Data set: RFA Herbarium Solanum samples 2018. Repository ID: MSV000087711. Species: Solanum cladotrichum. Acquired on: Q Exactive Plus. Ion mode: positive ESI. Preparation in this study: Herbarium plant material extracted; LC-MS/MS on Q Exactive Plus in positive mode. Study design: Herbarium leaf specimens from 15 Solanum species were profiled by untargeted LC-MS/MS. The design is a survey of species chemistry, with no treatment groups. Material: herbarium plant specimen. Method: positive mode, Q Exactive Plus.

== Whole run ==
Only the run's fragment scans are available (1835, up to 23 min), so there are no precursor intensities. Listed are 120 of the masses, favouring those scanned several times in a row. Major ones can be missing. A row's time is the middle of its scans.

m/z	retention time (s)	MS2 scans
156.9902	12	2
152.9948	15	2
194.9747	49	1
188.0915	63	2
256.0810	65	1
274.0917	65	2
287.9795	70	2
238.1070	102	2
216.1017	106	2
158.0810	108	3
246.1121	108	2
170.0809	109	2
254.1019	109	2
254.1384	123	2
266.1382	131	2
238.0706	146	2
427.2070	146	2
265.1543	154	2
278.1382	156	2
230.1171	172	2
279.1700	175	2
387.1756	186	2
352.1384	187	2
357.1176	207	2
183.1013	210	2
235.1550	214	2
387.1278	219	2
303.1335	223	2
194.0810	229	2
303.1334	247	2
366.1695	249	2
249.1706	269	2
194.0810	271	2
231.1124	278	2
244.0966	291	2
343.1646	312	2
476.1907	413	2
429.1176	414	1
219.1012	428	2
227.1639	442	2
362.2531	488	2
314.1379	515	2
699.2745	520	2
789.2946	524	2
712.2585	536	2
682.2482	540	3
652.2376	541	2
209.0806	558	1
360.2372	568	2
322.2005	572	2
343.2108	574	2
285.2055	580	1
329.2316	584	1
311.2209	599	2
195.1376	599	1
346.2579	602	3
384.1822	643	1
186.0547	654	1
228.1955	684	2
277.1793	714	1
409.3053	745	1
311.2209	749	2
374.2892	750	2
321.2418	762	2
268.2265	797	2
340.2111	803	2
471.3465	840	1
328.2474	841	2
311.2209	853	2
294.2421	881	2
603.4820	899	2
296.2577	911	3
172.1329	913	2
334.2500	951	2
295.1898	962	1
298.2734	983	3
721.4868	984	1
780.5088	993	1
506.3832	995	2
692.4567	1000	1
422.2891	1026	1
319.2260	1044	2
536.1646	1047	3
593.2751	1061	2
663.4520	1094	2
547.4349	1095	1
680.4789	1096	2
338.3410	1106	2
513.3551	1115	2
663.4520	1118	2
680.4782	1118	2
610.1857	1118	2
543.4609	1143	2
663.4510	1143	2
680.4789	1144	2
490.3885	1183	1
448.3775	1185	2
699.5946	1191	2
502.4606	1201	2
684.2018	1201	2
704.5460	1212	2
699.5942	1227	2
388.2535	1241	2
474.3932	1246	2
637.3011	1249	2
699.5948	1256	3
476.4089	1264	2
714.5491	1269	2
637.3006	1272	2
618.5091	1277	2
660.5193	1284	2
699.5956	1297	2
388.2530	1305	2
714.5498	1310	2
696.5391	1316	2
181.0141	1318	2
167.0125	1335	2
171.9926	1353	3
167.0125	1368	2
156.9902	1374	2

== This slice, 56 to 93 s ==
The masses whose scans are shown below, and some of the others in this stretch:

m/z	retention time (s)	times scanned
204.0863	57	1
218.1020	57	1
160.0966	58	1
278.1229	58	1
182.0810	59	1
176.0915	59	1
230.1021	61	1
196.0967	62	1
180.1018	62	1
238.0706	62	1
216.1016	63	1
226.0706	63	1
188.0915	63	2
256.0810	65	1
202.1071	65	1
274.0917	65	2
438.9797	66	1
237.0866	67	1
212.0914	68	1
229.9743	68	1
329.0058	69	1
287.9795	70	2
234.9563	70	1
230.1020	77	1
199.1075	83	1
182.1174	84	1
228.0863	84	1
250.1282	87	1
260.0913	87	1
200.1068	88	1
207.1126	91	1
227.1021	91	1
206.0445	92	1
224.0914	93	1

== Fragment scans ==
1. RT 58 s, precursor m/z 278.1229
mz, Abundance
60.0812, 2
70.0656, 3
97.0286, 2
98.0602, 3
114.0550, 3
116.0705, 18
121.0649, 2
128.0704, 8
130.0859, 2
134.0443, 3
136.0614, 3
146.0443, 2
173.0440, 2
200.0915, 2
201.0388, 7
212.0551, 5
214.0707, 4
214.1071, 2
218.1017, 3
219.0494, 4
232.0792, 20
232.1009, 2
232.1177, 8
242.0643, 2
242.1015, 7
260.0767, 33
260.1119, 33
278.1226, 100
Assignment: C11H20NO7+; most likely C11H19NO7 as [M+H]+. No structure assigned. Estimated probability 0.82.
Possible structures for C11H19NO7 [M+H]+ (probability): N-(1-Deoxy-1-fructosyl)proline, O=C(O)C1CCCN1CC1(O)OC(CO)C(O)C1O: 0.07; O=C(CN1CCCC1C(=O)O)C(O)C(O)C(O)CO: 0.07; O=C(O)C1CCCN1CC1(O)OCC(O)C(O)C1O: 0.06; other: 0.80
Peak assignments: 60.0812: C3H10N+; 70.0656: C4H8N+; 97.0286: C5H5O2+; 98.0602: C5H8NO+; 114.0550: C5H8NO2+; 116.0705: C5H10NO2+; 121.0649: C8H9O+; 128.0704: C6H10NO2+; 130.0859: C6H12NO2+; 134.0443: C4H8NO4+; 146.0443: C5H8NO4+; 173.0440: C7H9O5+; 200.0915: C9H14NO4+; 201.0388: C8H9O6+; 212.0551: C9H10NO5+; 214.0707: C9H12NO5+; 214.1071: C10H16NO4+; 218.1017: C9H16NO5+; 219.0494: C8H11O7+; 232.1177: C10H18NO5+; 242.1015: C11H16NO5+; 260.1119: C11H18NO6+; 278.1226: C11H20NO7+ (precursor)

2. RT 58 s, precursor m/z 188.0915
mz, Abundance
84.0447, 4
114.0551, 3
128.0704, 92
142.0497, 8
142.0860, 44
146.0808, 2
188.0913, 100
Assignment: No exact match. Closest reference: a known compound, CC(=O)OCC(NC(C)C(=O)O)C(=O)O ([M+H]+ 220.0816), shifted by -31.9898 (-O2). 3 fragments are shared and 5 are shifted. So [M+H]+ of C8H13NO4. The link is tentative.
Peak assignments: 84.0447: C4H6NO+; 114.0551: C5H8NO2+; 128.0704: C6H10NO2+; 142.0497: C6H8NO3+; 142.0860: C7H12NO2+; 146.0808: C6H12NO3+; 188.0913: C8H14NO4+ (precursor)

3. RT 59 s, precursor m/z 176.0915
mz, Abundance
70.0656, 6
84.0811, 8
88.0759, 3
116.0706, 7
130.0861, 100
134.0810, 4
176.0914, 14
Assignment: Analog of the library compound (CCNC(CCCC(=O)O)C(=O)O); mass difference -14.0157, -CH2. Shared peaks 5, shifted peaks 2. So [M+H]+ of C7H13NO4. Probably one CH2 fewer (demethylated form or lower homolog); the site is not known. The formula is firmer than the structure.
Peak assignments: 70.0656: C4H8N+; 84.0811: C5H10N+; 88.0759: C4H10NO+; 116.0706: C5H10NO2+; 130.0861: C6H12NO2+; 134.0810: C5H12NO3+; 176.0914: C7H14NO4+ (precursor)

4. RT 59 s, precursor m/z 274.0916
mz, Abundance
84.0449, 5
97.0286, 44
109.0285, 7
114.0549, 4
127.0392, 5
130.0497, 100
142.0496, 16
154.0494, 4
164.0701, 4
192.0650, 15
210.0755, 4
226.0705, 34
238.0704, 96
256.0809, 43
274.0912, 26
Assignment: Ion formula C11H16NO7+; adduct and structure open. Estimated probability 0.99. Likely class: Carboxylic acids and derivatives.
Possible structures for C11H17NO8 [M+H-H2O]+ (probability): N-Fructosyl pyroglutamate, O=C(O)C1CCC(=O)N1CC1(O)OC(CO)C(O)C1O: 0.12; O=C(O)C1CCC(=O)N1CC1(O)OCC(O)C(O)C1O: 0.07; O=C(CN1C(=O)CCC1C(=O)O)C(O)C(O)C(O)CO: 0.04; other: 0.77
Peak assignments: 84.0449: C4H6NO+; 97.0286: C5H5O2+; 109.0285: C6H5O2+; 114.0549: C5H8NO2+; 127.0392: C6H7O3+; 130.0497: C5H8NO3+; 142.0496: C6H8NO3+; 164.0701: C9H10NO2+; 192.0650: C10H10NO3+; 226.0705: C10H12NO5+; 238.0704: C11H12NO5+; 256.0809: C11H14NO6+; 274.0912: C11H16NO7+ (precursor)

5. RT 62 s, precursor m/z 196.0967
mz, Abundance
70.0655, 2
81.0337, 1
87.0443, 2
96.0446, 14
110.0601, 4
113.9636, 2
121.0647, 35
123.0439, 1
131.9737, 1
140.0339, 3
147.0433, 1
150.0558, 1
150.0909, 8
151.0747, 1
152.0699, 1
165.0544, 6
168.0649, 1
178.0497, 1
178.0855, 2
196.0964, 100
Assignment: Ion formula C10H14NO3+; adduct and structure open. Estimated probability 0.99.
Peak assignments: 70.0655: C4H8N+; 87.0443: C4H7O2+; 96.0446: C5H6NO+; 110.0601: C6H8NO+; 121.0647: C8H9O+; 140.0339: C6H6NO3+; 150.0909: C9H12NO+; 165.0544: C9H9O3+; 178.0855: C10H12NO2+; 196.0964: C10H14NO3+ (precursor)

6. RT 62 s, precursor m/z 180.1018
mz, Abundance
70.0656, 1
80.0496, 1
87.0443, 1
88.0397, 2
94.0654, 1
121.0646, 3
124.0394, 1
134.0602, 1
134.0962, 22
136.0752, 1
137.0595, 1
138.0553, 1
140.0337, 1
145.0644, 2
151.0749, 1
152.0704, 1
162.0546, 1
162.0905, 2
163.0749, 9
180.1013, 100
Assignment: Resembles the [M+H]+ spectrum of Phenylalanine (NC(Cc1ccccc1)C(=O)O, m/z 166.0863); the precursor differs by +CH2. (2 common, 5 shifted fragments) Likely C10H13NO2, observed as [M+H]+. Probably one more CH2 (methylated form or homolog); the site is not known. The link is tentative.
Peak assignments: 121.0646: C8H9O+; 134.0962: C9H12N+; 137.0595: C8H9O2+; 145.0644: C10H9O+; 151.0749: C9H11O2+; 162.0905: C10H12NO+; 163.0749: C10H11O2+; 180.1013: C10H14NO2+ (precursor)

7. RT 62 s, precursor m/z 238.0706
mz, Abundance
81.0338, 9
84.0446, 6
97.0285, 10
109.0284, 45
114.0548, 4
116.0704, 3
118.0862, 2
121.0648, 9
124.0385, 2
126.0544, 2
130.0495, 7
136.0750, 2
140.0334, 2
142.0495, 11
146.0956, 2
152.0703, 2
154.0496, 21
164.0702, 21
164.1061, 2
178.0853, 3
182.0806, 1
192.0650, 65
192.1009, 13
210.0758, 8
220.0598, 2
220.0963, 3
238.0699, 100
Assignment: Ion formula C11H12NO5+; adduct and structure open. Estimated probability 1.00. Likely class: Carboxylic acids and derivatives.
Peak assignments: 81.0338: C5H5O+; 84.0446: C4H6NO+; 97.0285: C5H5O2+; 109.0284: C6H5O2+; 114.0548: C5H8NO2+; 121.0648: C8H9O+; 130.0495: C5H8NO3+; 142.0495: C6H8NO3+; 154.0496: C7H8NO3+; 164.0702: C9H10NO2+; 192.0650: C10H10NO3+; 210.0758: C10H12NO4+; 238.0699: C11H12NO5+ (precursor)

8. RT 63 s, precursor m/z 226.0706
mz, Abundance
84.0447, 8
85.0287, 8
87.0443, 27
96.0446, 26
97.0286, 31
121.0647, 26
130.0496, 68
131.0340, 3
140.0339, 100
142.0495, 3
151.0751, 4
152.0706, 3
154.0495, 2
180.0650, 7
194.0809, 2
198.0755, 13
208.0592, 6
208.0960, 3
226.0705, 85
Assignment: Ion formula C10H12NO5+; adduct and structure open. Estimated probability 1.00.
Peak assignments: 84.0447: C4H6NO+; 85.0287: C4H5O2+; 87.0443: C4H7O2+; 96.0446: C5H6NO+; 97.0286: C5H5O2+; 121.0647: C8H9O+; 130.0496: C5H8NO3+; 140.0339: C6H6NO3+; 180.0650: C9H10NO3+; 198.0755: C9H12NO4+; 208.0592: C10H10NO4+; 226.0705: C10H12NO5+ (precursor)

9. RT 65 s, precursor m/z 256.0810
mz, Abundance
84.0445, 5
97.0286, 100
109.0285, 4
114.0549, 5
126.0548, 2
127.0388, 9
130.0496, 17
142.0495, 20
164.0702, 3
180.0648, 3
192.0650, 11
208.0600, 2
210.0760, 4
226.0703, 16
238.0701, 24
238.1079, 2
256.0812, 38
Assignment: Ion formula C11H14NO6+; adduct and structure open. Estimated probability 0.99. Likely class: Carboxylic acids and derivatives.
Peak assignments: 84.0445: C4H6NO+; 97.0286: C5H5O2+; 109.0285: C6H5O2+; 114.0549: C5H8NO2+; 127.0388: C6H7O3+; 130.0496: C5H8NO3+; 142.0495: C6H8NO3+; 192.0650: C10H10NO3+; 226.0703: C10H12NO5+; 238.0701: C11H12NO5+; 256.0812: C11H14NO6+ (precursor)

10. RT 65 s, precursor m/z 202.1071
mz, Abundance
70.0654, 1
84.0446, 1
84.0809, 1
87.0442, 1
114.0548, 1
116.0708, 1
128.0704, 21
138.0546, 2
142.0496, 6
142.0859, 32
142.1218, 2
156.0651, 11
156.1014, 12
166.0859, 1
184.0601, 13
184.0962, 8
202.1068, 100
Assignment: C9H16NO4+; most likely C9H15NO4 as [M+H]+. No structure assigned. Estimated probability 0.97. Likely class: Carboxylic acids and derivatives.
Peak assignments: 84.0446: C4H6NO+; 84.0809: C5H10N+; 128.0704: C6H10NO2+; 138.0546: C7H8NO2+; 142.0496: C6H8NO3+; 142.0859: C7H12NO2+; 156.0651: C7H10NO3+; 156.1014: C8H14NO2+; 184.0962: C9H14NO3+; 202.1068: C9H16NO4+ (precursor)

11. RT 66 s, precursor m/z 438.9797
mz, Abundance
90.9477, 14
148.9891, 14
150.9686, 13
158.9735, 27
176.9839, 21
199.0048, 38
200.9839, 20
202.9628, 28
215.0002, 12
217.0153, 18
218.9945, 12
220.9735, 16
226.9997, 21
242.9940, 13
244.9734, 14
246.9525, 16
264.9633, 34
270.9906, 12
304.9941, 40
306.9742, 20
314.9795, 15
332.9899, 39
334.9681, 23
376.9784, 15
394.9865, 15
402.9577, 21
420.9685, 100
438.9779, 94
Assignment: Reads as inorganic or metal-containing ion. Estimated probability 0.80.

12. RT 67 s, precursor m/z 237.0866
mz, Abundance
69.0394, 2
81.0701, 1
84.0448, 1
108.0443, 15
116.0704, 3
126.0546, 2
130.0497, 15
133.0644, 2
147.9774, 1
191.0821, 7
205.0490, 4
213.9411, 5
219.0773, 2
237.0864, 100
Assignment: C11H13N2O4+; most likely C11H12N2O4 as [M+H]+. No structure assigned. Estimated probability 0.73. Likely class: Carboxylic acids and derivatives.
Peak assignments: 81.0701: C6H9+; 84.0448: C4H6NO+; 108.0443: C6H6NO+; 116.0704: C5H10NO2+; 126.0546: C6H8NO2+; 130.0497: C5H8NO3+; 133.0644: C9H9O+; 191.0821: C10H11N2O2+; 237.0864: C11H13N2O4+ (precursor)

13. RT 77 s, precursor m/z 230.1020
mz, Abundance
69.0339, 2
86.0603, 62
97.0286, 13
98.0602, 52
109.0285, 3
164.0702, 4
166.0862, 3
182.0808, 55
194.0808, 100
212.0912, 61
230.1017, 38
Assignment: Ion formula C10H16NO5+; adduct and structure open. Estimated probability 1.00.
Possible structures for C10H17NO6 [M+H-H2O]+ (probability): 1-[(2,3,4,5-tetrahydroxyoxan-2-yl)methyl]pyrrolidin-2-one, O=C1CCCN1CC1(O)OCC(O)C(O)C1O: 0.21; O=C1CCCN1CC1(O)OC(CO)C(O)C1O (in silico): 0.08; other: 0.71
Peak assignments: 86.0603: C4H8NO+; 97.0286: C5H5O2+; 98.0602: C5H8NO+; 164.0702: C9H10NO2+; 182.0808: C9H12NO3+; 194.0808: C10H12NO3+; 212.0912: C10H14NO4+; 230.1017: C10H16NO5+ (precursor)

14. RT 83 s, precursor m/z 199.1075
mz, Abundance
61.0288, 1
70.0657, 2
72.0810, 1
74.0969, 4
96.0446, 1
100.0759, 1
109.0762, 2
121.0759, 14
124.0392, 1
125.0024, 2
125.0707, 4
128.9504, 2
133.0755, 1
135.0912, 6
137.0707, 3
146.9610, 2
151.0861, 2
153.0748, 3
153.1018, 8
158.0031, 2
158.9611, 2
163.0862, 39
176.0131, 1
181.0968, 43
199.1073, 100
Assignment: C9H15N2O3+; most likely C9H14N2O3 as [M+H]+. No structure assigned. Estimated probability 0.97. Likely class: Diazines.
Possible structures for C9H14N2O3 [M+H]+ (probability): 2-Methyl-3-(2',3',4'-trihydroxybutyl)pyrazine, Cc1nccnc1CC(O)C(O)CO: 0.26; 4-(6-methylpyrazin-2-yl)butane-1,2,3-triol, Cc1cncc(CC(O)C(O)CO)n1: 0.22; other: 0.52
Peak assignments: 70.0657: C4H8N+; 74.0969: C4H12N+; 109.0762: C6H9N2+; 121.0759: C7H9N2+; 125.0707: C6H9N2O+; 135.0912: C8H11N2+; 137.0707: C7H9N2O+; 151.0861: C8H11N2O+; 153.1018: C8H13N2O+; 163.0862: C9H11N2O+; 181.0968: C9H13N2O2+; 199.1073: C9H15N2O3+ (precursor)

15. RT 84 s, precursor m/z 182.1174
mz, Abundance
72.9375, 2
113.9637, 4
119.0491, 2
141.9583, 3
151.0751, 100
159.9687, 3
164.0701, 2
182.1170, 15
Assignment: Ion formula C10H16NO2+; adduct and structure open. Estimated probability 0.97.
Peak assignments: 151.0751: C9H11O2+; 182.1170: C10H16NO2+ (precursor)

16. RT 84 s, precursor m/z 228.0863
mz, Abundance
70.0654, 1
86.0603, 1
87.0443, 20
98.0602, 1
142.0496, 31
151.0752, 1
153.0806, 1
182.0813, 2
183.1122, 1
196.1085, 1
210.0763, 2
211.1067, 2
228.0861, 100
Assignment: C10H14NO5+; most likely C10H13NO5 as [M+H]+. No structure assigned. Estimated probability 0.84.
Peak assignments: 87.0443: C4H7O2+; 142.0496: C6H8NO3+; 182.0813: C9H12NO3+; 210.0763: C10H12NO4+; 228.0861: C10H14NO5+ (precursor)

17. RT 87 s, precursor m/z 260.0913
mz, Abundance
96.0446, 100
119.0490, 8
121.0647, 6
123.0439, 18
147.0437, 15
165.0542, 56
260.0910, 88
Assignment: C14H14NO4+; most likely C14H14NO4 as [M]+. No structure assigned. Estimated probability 0.90.
Possible structures for C14H14NO4 [M]+ (probability): O=C(O)C(Cc1ccc(O)cc1)[n+]1cccc(O)c1 (in silico): 0.22; other: 0.78
Peak assignments: 96.0446: C5H6NO+; 119.0490: C8H7O+; 121.0647: C8H9O+; 123.0439: C7H7O2+; 147.0437: C9H7O2+; 165.0542: C9H9O3+; 260.0910: C14H14NO4+ (precursor)

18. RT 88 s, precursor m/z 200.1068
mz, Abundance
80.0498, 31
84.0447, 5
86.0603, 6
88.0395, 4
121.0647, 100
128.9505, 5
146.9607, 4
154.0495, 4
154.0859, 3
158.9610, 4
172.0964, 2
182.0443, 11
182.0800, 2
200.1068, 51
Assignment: Ion formula C13H14NO+; adduct and structure open. Estimated probability 1.00.
Possible structures (probability): 4-(2-pyridin-1-ium-1-ylethyl)phenolate, [O-]c1ccc(CC[n+]2ccccc2)cc1 as [M]+: 0.49; 2-(2-pyridin-1-ium-1-ylethyl)phenol, Oc1ccccc1CC[n+]1ccccc1 as [M]+: 0.07; other: 0.44
Peak assignments: 80.0498: C5H6N+; 84.0447: C4H6NO+; 86.0603: C4H8NO+; 121.0647: C8H9O+; 200.1068: C13H14NO+ (precursor)

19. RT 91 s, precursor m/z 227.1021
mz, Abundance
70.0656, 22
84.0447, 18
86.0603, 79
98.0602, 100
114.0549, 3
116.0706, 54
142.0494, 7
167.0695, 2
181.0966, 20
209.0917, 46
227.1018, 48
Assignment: C10H15N2O4+; most likely C10H14N2O4 as [M+H]+. No structure assigned. Estimated probability 0.70. Likely class: Carboxylic acids and derivatives.
Peak assignments: 70.0656: C4H8N+; 84.0447: C4H6NO+; 86.0603: C4H8NO+; 98.0602: C5H8NO+; 116.0706: C5H10NO2+; 142.0494: C6H8NO3+; 181.0966: C9H13N2O2+; 209.0917: C10H13N2O3+; 227.1018: C10H15N2O4+ (precursor)

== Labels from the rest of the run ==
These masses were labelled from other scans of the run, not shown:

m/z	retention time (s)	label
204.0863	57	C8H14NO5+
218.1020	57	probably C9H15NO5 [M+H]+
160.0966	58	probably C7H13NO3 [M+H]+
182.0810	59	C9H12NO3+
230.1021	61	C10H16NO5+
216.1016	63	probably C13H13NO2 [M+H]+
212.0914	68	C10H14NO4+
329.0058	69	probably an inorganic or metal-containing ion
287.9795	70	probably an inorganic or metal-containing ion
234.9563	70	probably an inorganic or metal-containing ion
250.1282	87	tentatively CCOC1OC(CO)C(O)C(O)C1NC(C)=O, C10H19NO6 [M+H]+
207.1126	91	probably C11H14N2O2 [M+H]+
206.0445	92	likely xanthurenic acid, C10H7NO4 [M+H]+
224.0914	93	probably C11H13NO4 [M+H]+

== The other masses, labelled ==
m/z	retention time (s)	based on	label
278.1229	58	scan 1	probably C11H19NO7 [M+H]+
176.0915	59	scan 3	probably C7H13NO4 [M+H]+
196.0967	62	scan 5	C10H14NO3+
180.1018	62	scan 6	probably C10H13NO2 [M+H]+
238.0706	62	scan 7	C11H12NO5+
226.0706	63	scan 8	C10H12NO5+
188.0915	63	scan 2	probably C8H13NO4 [M+H]+
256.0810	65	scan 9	C11H14NO6+
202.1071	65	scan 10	probably C9H15NO4 [M+H]+
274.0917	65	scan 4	C11H16NO7+
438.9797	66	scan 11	probably an inorganic or metal-containing ion
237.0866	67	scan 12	probably C11H12N2O4 [M+H]+
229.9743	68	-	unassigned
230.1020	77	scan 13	C10H16NO5+
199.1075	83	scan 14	probably C9H14N2O3 [M+H]+
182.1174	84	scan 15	C10H16NO2+
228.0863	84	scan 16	probably C10H13NO5 [M+H]+
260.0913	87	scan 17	probably C14H14NO4 [M]+
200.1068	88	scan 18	C13H14NO+
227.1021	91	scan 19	probably C10H14N2O4 [M+H]+